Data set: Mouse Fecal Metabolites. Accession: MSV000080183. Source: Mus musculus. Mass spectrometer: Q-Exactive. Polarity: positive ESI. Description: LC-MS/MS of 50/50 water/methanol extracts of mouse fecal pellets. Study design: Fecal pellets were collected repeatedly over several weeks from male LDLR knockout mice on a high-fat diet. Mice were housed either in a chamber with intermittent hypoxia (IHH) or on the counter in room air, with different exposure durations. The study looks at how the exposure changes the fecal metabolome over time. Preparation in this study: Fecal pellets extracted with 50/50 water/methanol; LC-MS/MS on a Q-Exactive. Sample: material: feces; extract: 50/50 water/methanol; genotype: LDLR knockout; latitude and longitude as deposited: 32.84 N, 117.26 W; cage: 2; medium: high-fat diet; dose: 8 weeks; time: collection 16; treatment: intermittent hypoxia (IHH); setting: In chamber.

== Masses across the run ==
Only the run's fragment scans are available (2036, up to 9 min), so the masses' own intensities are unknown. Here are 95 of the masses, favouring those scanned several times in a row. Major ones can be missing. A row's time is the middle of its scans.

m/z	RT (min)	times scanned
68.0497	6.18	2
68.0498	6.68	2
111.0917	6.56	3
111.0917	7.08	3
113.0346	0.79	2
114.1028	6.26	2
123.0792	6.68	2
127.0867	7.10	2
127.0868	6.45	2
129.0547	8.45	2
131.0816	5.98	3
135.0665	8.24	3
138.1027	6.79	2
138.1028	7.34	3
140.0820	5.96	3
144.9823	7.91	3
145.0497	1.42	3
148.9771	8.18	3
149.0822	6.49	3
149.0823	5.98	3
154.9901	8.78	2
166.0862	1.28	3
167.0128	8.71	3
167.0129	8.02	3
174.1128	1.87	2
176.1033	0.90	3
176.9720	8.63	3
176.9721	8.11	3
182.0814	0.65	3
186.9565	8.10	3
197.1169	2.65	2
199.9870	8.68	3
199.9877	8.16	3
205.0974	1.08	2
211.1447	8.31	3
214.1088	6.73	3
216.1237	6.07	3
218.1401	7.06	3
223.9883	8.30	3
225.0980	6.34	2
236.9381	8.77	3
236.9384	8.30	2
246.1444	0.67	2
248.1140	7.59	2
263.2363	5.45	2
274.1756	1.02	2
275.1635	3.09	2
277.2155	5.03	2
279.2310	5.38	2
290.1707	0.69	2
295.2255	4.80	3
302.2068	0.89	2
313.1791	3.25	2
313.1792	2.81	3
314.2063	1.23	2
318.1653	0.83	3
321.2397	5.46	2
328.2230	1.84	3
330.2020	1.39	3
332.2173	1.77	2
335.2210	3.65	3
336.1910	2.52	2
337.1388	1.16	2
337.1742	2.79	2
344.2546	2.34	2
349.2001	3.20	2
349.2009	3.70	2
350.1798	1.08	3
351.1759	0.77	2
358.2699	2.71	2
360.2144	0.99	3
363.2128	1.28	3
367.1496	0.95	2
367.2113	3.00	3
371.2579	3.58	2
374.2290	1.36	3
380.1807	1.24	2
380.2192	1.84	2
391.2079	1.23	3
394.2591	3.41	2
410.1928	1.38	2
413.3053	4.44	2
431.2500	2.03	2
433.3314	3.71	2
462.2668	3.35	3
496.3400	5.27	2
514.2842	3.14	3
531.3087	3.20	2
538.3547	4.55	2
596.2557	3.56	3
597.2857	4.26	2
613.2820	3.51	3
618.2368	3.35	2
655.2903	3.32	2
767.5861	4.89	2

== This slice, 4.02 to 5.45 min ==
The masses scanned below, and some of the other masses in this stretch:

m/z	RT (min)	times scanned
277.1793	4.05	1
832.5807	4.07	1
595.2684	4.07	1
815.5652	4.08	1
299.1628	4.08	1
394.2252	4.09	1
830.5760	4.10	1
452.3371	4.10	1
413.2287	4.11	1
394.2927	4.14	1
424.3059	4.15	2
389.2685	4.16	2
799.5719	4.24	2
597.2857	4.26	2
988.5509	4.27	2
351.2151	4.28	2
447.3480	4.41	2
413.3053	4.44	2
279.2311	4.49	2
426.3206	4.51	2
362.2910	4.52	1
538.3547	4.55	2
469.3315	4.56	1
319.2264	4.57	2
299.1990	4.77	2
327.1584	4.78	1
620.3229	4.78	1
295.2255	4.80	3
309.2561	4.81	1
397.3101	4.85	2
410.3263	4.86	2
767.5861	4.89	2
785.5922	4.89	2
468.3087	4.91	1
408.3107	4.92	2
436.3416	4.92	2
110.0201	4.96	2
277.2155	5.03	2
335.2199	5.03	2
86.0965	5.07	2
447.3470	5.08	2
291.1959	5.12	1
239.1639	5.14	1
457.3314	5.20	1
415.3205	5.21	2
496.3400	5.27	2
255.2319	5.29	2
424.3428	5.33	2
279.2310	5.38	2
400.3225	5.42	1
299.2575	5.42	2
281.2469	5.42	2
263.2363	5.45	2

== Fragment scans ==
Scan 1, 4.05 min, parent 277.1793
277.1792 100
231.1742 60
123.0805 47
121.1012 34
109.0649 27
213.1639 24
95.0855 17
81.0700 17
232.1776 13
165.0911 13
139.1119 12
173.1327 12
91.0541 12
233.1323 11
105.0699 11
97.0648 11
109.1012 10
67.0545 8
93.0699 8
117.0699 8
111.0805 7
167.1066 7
[M+H]+ of C17H24O3; best candidate, uncertain: 13-Keto-8(14)-Podocarpen-18-oic acid, CC1(C(=O)O)CCCC2(C)C3CCC(=O)C=C3CCC12.
Chance of each structure for C17H24O3 [M+H]+: 13-Keto-8(14)-Podocarpen-18-oic acid, CC1(C(=O)O)CCCC2(C)C3CCC(=O)C=C3CCC12 (61%); something else (39%)
Assigned peaks: m/z 277.1792 precursor; m/z 231.1742 C16H23O+ (loss of CH2O2); m/z 213.1639 C16H21+ (loss of CH2O2 + H2O); m/z 173.1327 C13H17+; m/z 167.1066 C10H15O2+; m/z 165.0911 C10H13O2+; m/z 139.1119 C9H15O+; m/z 123.0805 C8H11O+; m/z 121.1012 C9H13+; m/z 117.0699 C9H9+; m/z 111.0805 C7H11O+; m/z 109.1012 C8H13+; m/z 109.0649 C7H9O+; m/z 105.0699 C8H9+; m/z 97.0648 C6H9O+; m/z 95.0855 C7H11+; m/z 93.0699 C7H9+; m/z 91.0541 C7H7+; m/z 81.0700 C6H9+; m/z 67.0545 C5H7+

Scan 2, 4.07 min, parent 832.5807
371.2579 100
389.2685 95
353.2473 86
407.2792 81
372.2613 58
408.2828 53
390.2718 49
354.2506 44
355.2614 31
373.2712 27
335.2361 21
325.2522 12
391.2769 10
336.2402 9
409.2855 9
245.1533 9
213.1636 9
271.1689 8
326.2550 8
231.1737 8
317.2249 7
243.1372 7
No confident match or formula.

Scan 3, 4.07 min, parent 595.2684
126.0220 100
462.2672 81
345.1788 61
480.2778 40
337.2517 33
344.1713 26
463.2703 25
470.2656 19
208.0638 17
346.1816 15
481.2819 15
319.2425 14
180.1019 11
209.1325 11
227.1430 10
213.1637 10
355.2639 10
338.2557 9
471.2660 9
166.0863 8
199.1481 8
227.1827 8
Best ion formula, uncertain: C26H47N2O9S2+. Another ion of the same compound would help confirm this.
Assigned peaks: m/z 480.2778 C23H46NO5S2+; m/z 462.2672 C22H40NO9+; m/z 355.2639 C24H35O2+; m/z 227.1827 C14H27S+; m/z 227.1430 C16H19O+; m/z 213.1637 C16H21+; m/z 208.0638 C7H14NO4S+; m/z 199.1481 C15H19+; m/z 180.1019 C10H14NO2+; m/z 166.0863 C9H12NO2+; m/z 126.0220 C2H8NO3S+

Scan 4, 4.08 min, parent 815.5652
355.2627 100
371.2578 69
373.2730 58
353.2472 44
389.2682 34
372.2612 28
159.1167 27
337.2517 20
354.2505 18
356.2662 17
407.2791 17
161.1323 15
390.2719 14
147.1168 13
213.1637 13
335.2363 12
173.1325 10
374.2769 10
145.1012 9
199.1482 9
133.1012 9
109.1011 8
Low-mass fragments fit 173.1325 C13H17+, 161.1323 C12H17+, 159.1167 C12H15+, 147.1168 C11H15+, 145.1012 C11H13+, 133.1012 C10H13+, 109.1011 C8H13+.

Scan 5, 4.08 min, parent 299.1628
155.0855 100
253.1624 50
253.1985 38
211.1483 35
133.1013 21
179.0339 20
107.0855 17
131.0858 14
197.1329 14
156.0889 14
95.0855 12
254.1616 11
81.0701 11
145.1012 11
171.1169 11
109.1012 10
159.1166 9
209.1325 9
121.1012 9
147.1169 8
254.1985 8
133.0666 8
Appears at about the same time as scan 1, and the two masses fit one molecule, C17H24O3, as [M+H]+ there and [M+Na]+ here. From this scan alone: Low-mass fragments fit 171.1169 C13H15+, 159.1166 C12H15+, 155.0855 C12H11+, 147.1169 C11H15+, 145.1012 C11H13+, 133.1013 C10H13+, 131.0858 C10H11+, 121.1012 C9H13+, 109.1012 C8H13+, 107.0855 C8H11+, 95.0855 C7H11+, 81.0701 C6H9+.

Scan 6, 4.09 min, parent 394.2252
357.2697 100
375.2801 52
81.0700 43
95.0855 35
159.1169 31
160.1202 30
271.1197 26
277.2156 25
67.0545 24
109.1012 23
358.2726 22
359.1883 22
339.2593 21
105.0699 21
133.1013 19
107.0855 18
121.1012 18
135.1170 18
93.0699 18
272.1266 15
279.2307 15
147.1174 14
C18H36NO6S+; most likely C18H32O6S as [M+NH4]+. No structure assigned. A better scan would help confirm this.
Assigned peaks: m/z 359.1883 C18H31O5S+ (loss of H2O + NH3); m/z 271.1197 C10H23O6S+; m/z 159.1169 C12H15+; m/z 147.1174 C11H15+; m/z 135.1170 C10H15+; m/z 133.1013 C10H13+; m/z 121.1012 C9H13+; m/z 109.1012 C8H13+; m/z 107.0855 C8H11+; m/z 105.0699 C8H9+; m/z 95.0855 C7H11+; m/z 93.0699 C7H9+; m/z 81.0700 C6H9+; m/z 67.0545 C5H7+

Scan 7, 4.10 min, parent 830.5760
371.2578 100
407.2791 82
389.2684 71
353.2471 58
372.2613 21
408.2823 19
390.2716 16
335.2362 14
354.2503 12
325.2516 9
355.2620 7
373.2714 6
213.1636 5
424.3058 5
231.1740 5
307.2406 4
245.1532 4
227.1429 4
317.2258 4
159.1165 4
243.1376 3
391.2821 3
Likely 3-Dehydrocholic acid, CC(CCC(=O)O)C1CCC2C3C(O)CC4CC(=O)CCC4(C)C3CC(O)C12C or a close isomer (C24H38O5, [2M+NH4]+). Likely class: Steroids and steroid derivatives. Another ion of the same compound would help confirm this.
Assigned peaks: m/z 424.3058 C24H42NO5+; m/z 407.2791 C24H39O5+; m/z 389.2684 C24H37O4+; m/z 373.2714 C24H37O3+; m/z 371.2578 C24H35O3+; m/z 355.2620 C24H35O2+; m/z 353.2471 C24H33O2+; m/z 335.2362 C24H31O+; m/z 325.2516 C23H33O+; m/z 307.2406 C23H31+; m/z 245.1532 C16H21O2+; m/z 231.1740 C16H23O+; m/z 227.1429 C16H19O+; m/z 213.1636 C16H21+

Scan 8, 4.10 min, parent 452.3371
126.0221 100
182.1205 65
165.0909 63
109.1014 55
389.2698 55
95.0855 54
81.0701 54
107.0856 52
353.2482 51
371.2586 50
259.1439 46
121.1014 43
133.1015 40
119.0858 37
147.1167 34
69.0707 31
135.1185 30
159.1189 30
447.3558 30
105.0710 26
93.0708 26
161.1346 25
Best ion formula, uncertain: C26H46NO5+.
Assigned peaks: m/z 389.2698 C24H37O4+; m/z 371.2586 C24H35O3+; m/z 353.2482 C24H33O2+; m/z 165.0909 C10H13O2+; m/z 147.1167 C11H15+; m/z 133.1015 C10H13+; m/z 121.1014 C9H13+; m/z 119.0858 C9H11+; m/z 109.1014 C8H13+; m/z 107.0856 C8H11+; m/z 105.0710 C8H9+; m/z 95.0855 C7H11+; m/z 93.0708 C7H9+; m/z 81.0701 C6H9+; m/z 69.0707 C5H9+

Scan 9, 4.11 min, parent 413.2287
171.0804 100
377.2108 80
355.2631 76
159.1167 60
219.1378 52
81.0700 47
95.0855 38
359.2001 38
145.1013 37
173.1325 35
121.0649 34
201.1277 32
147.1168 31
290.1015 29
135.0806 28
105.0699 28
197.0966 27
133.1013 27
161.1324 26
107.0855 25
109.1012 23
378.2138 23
Best ion formula, uncertain: C25H33O5+.
Assigned peaks: m/z 377.2108 C25H29O3+ (loss of 2 H2O); m/z 359.2001 C25H27O2+ (loss of 3 H2O); m/z 219.1378 C14H19O2+; m/z 201.1277 C14H17O+; m/z 197.0966 C14H13O+; m/z 173.1325 C13H17+; m/z 171.0804 C12H11O+; m/z 161.1324 C12H17+; m/z 159.1167 C12H15+; m/z 147.1168 C11H15+; m/z 145.1013 C11H13+; m/z 135.0806 C9H11O+; m/z 133.1013 C10H13+; m/z 121.0649 C8H9O+; m/z 109.1012 C8H13+; m/z 107.0855 C8H11+; m/z 105.0699 C8H9+; m/z 95.0855 C7H11+; m/z 81.0700 C6H9+

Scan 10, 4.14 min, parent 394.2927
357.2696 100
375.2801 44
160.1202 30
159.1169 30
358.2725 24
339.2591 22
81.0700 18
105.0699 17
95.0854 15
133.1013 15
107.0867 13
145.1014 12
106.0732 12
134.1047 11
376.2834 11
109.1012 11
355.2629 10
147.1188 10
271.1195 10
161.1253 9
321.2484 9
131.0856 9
Low-mass fragments fit 159.1169 C12H15+, 145.1014 C11H13+, 133.1013 C10H13+, 131.0856 C10H11+, 109.1012 C8H13+, 107.0867 C8H11+, 105.0699 C8H9+, 95.0854 C7H11+, 81.0700 C6H9+.

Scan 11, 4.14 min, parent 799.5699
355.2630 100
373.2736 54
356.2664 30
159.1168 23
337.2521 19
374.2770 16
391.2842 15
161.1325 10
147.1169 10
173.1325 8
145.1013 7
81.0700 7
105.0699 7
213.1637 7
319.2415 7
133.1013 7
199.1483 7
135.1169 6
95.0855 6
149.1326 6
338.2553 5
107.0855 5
Low-mass fragments fit 173.1325 C13H17+, 161.1325 C12H17+, 159.1168 C12H15+, 149.1326 C11H17+, 147.1169 C11H15+, 145.1013 C11H13+, 135.1169 C10H15+, 133.1013 C10H13+, 105.0699 C8H9+, 95.0855 C7H11+, 81.0700 C6H9+.

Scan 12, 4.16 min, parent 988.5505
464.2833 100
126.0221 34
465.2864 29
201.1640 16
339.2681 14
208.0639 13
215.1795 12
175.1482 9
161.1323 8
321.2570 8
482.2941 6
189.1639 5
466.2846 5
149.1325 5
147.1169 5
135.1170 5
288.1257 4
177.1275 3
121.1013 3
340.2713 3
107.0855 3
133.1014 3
Low-mass fragments fit 161.1323 C12H17+, 149.1325 C11H17+.

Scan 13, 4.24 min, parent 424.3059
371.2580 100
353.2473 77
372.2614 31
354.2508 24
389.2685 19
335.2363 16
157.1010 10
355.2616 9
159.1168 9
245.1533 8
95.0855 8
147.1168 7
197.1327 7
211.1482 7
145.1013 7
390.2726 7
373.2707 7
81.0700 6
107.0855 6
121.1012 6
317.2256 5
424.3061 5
Appears at about the same time as scan 7, and the two masses fit one molecule, C24H38O5, as [2M+NH4]+ there and [M+NH4]+ here. Likely 3-Dehydrocholic acid, CC(CCC(=O)O)C1CCC2C3C(O)CC4CC(=O)CCC4(C)C3CC(O)C12C or a close isomer (C24H38O5, [M+NH4]+). Likely class: Steroids and steroid derivatives.
Chance of each structure for C24H38O5 [M+NH4]+: 3-Dehydrocholic acid, CC(CCC(=O)O)C1CCC2C3C(O)CC4CC(=O)CCC4(C)C3CC(O)C12C (38%); something else (62%)
Assigned peaks: m/z 424.3061 precursor; m/z 389.2685 C24H37O4+ (loss of H2O + NH3); m/z 371.2580 C24H35O3+ (loss of 2 H2O + NH3); m/z 353.2473 C24H33O2+; m/z 335.2363 C24H31O+; m/z 211.1482 C16H19+; m/z 197.1327 C15H17+; m/z 159.1168 C12H15+; m/z 157.1010 C12H13+; m/z 147.1168 C11H15+; m/z 145.1013 C11H13+; m/z 121.1012 C9H13+; m/z 107.0855 C8H11+; m/z 95.0855 C7H11+; m/z 81.0700 C6H9+

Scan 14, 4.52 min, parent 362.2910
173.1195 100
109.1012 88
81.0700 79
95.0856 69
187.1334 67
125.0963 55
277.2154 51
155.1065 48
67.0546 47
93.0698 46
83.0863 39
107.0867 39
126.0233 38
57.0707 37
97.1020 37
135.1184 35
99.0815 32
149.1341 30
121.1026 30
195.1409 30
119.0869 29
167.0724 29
The ion is C19H40NO5+.
Assigned peaks: m/z 277.2154 C18H29O2+; m/z 187.1334 C10H19O3+; m/z 173.1195 C12H15N+•; m/z 155.1065 C9H15O2+; m/z 125.0963 C8H13O+; m/z 109.1012 C8H13+; m/z 107.0867 C8H11+; m/z 99.0815 C6H11O+; m/z 97.1020 C7H13+; m/z 95.0856 C7H11+; m/z 93.0698 C7H9+; m/z 83.0863 C6H11+; m/z 81.0700 C6H9+; m/z 67.0546 C5H7+; m/z 57.0707 C4H9+

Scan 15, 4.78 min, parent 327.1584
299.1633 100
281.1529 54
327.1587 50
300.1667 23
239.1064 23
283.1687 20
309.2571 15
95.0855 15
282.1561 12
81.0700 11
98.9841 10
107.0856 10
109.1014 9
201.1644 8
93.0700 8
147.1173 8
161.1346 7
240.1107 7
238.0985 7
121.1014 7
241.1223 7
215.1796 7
The ion is C20H23O4+.
Assigned peaks: m/z 327.1587 precursor; m/z 299.1633 C19H23O3+ (loss of CO); m/z 283.1687 C19H23O2+ (loss of CO2); m/z 281.1529 C19H21O2+ (loss of CH2O2); m/z 241.1223 C16H17O2+ (loss of C4H6O2); m/z 239.1064 C16H15O2+ (loss of C4H8O2); m/z 147.1173 C11H15+; m/z 121.1014 C9H13+; m/z 109.1014 C8H13+; m/z 107.0856 C8H11+; m/z 95.0855 C7H11+; m/z 93.0700 C7H9+; m/z 81.0700 C6H9+

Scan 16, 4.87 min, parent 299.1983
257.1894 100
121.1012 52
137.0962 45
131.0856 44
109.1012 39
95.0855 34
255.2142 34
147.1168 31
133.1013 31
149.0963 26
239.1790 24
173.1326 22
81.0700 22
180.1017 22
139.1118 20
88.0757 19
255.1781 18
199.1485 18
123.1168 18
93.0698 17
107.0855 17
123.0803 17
The ion is C18H28NaO2+. Likely class: Fatty Acyls. Another ion of the same compound would help confirm this.
Assigned peaks: m/z 199.1485 C15H19+; m/z 173.1326 C13H17+; m/z 149.0963 C10H13O+; m/z 147.1168 C11H15+; m/z 139.1118 C9H15O+; m/z 137.0962 C9H13O+; m/z 133.1013 C10H13+; m/z 131.0856 C10H11+; m/z 123.1168 C9H15+; m/z 123.0803 C8H11O+; m/z 121.1012 C9H13+; m/z 109.1012 C8H13+; m/z 107.0855 C8H11+; m/z 95.0855 C7H11+; m/z 93.0698 C7H9+; m/z 81.0700 C6H9+

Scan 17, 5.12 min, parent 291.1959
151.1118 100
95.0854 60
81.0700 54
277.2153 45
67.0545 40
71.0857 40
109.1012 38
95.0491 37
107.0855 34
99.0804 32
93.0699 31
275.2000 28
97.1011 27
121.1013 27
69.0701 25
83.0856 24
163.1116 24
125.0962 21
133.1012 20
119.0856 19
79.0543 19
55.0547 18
The ion is C18H27O3+.
Assigned peaks: m/z 163.1116 C11H15O+; m/z 151.1118 C10H15O+; m/z 133.1012 C10H13+; m/z 125.0962 C8H13O+; m/z 121.1013 C9H13+; m/z 119.0856 C9H11+; m/z 109.1012 C8H13+; m/z 107.0855 C8H11+; m/z 99.0804 C6H11O+; m/z 97.1011 C7H13+; m/z 95.0854 C7H11+; m/z 95.0491 C6H7O+; m/z 93.0699 C7H9+; m/z 83.0856 C6H11+; m/z 81.0700 C6H9+; m/z 79.0543 C6H7+; m/z 71.0857 C5H11+; m/z 69.0701 C5H9+; m/z 67.0545 C5H7+; m/z 55.0547 C4H7+

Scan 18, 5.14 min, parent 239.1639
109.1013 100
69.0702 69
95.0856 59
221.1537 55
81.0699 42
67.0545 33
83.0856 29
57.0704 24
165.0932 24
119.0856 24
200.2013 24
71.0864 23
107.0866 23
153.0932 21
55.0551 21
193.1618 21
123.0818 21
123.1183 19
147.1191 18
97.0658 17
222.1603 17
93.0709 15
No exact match. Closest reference: 1-methyl-4-(6-methylhept-5-en-2-yl)-2,3-dioxabicyclo[2.2.2]oct-5-ene, CC(C)=CCCC(C)C12C=CC(C)(CC1)OO2 ([M+H]+ 237.1849), shifted by +1.9793 (+O -CH2). Ion C14H23O3+, neutral C14H22O3. The scaffold is a hypothesis.
Assigned peaks: m/z 221.1537 C14H21O2+ (loss of H2O); m/z 119.0856 C9H11+; m/z 109.1013 C8H13+; m/z 107.0866 C8H11+; m/z 97.0658 C6H9O+; m/z 95.0856 C7H11+; m/z 93.0709 C7H9+; m/z 83.0856 C6H11+; m/z 81.0699 C6H9+; m/z 69.0702 C5H9+; m/z 67.0545 C5H7+; m/z 57.0704 C4H9+; m/z 55.0551 C4H7+

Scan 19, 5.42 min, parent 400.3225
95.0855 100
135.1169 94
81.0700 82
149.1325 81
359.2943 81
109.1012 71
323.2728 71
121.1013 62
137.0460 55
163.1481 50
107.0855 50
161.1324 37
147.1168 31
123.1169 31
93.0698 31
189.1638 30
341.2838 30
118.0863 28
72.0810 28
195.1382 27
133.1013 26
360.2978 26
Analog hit: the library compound | CC(CCC(=O)O)C1CCC2C3CCC4CC(NCC(=O)O)CCC4(C)C3CCC12C | [M+H]+ | delta -34.0055 | -H2O2. Likely C26H41NO2, observed as [M+H]+. Treat the relationship as a lead only.
Assigned peaks: m/z 359.2943 C24H39O2+ (loss of C2H3N); m/z 341.2838 C24H37O+ (loss of C2H5NO); m/z 323.2728 C24H35+ (loss of C2H7NO2); m/z 195.1382 C12H19O2+; m/z 189.1638 C14H21+; m/z 163.1481 C12H19+; m/z 161.1324 C12H17+; m/z 149.1325 C11H17+; m/z 147.1168 C11H15+; m/z 135.1169 C10H15+; m/z 133.1013 C10H13+; m/z 123.1169 C9H15+; m/z 121.1013 C9H13+; m/z 109.1012 C8H13+; m/z 107.0855 C8H11+; m/z 95.0855 C7H11+; m/z 93.0698 C7H9+; m/z 81.0700 C6H9+

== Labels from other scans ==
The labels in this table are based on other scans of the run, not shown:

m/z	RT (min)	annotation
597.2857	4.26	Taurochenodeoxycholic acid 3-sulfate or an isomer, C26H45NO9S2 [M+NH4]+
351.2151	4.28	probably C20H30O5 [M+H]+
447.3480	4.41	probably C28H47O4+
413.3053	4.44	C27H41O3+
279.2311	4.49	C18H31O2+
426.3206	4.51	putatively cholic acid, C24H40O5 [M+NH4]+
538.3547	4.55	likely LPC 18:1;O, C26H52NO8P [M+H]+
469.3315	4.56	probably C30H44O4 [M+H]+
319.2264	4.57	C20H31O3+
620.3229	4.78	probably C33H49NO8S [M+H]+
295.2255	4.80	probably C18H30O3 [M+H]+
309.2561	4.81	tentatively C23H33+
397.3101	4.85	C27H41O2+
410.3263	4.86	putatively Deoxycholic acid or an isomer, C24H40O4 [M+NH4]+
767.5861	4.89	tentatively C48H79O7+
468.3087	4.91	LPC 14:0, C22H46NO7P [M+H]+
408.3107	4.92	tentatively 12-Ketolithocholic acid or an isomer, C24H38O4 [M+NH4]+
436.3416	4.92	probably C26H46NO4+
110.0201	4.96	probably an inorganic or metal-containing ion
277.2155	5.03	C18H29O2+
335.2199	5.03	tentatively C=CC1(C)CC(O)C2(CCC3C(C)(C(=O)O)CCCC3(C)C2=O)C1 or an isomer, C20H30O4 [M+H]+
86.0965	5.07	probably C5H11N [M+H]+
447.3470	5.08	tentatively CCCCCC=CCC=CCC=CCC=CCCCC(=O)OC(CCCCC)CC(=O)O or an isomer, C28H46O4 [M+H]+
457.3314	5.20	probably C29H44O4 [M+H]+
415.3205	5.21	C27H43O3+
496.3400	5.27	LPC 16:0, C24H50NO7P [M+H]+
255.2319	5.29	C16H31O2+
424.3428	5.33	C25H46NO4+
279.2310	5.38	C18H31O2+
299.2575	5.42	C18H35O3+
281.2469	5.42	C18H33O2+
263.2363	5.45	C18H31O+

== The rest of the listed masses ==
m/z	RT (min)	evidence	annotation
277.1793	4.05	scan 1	tentatively 13-Keto-8(14)-Podocarpen-18-oic acid, C17H24O3 [M+H]+
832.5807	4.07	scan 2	unassigned
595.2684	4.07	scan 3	tentatively C26H47N2O9S2+
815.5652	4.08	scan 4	unassigned
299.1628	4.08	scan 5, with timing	probably [M+Na]+ of the molecule that gives 277.1793 (tentatively 13-Keto-8(14)-Podocarpen-18-oic acid)
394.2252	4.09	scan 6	probably C18H32O6S [M+NH4]+
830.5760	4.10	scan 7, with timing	probably [2M+NH4]+ of the molecule that gives 424.3059 (likely 3-Dehydrocholic acid or an isomer)
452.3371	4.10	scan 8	tentatively C26H46NO5+
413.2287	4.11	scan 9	tentatively C25H33O5+
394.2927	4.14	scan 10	unassigned
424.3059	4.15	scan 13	likely 3-Dehydrocholic acid or an isomer, C24H38O5 [M+NH4]+
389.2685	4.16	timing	probably [M+H-H2O]+ of the molecule that gives 424.3059 (likely 3-Dehydrocholic acid or an isomer)
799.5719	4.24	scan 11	unassigned
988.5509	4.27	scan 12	unassigned
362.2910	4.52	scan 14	C19H40NO5+
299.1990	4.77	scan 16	probably C18H28NaO2+
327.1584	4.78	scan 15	C20H23O4+
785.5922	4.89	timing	probably [2M+H]+ of the molecule that gives 410.3263 (putatively Deoxycholic acid or an isomer)
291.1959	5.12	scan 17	C18H27O3+
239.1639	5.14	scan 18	probably C14H22O3 [M+H]+
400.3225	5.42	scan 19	probably C26H41NO2 [M+H]+

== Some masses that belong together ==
- At 4.05 min, 2 masses probably come from one molecule, tentatively 13-Keto-8(14)-Podocarpen-18-oic acid (C17H24O3): 277.1793 [M+H]+ and 299.1628 [M+Na]+.
- At 4.15 min, 3 masses probably come from one molecule, likely 3-Dehydrocholic acid or an isomer (C24H38O5): 424.3059 [M+NH4]+, 389.2685 [M+H-H2O]+ and 830.5760 [2M+NH4]+.
- At 4.86 min, 2 masses probably come from one molecule, putatively Deoxycholic acid or an isomer (C24H40O4): 410.3263 [M+NH4]+ and 785.5922 [2M+H]+.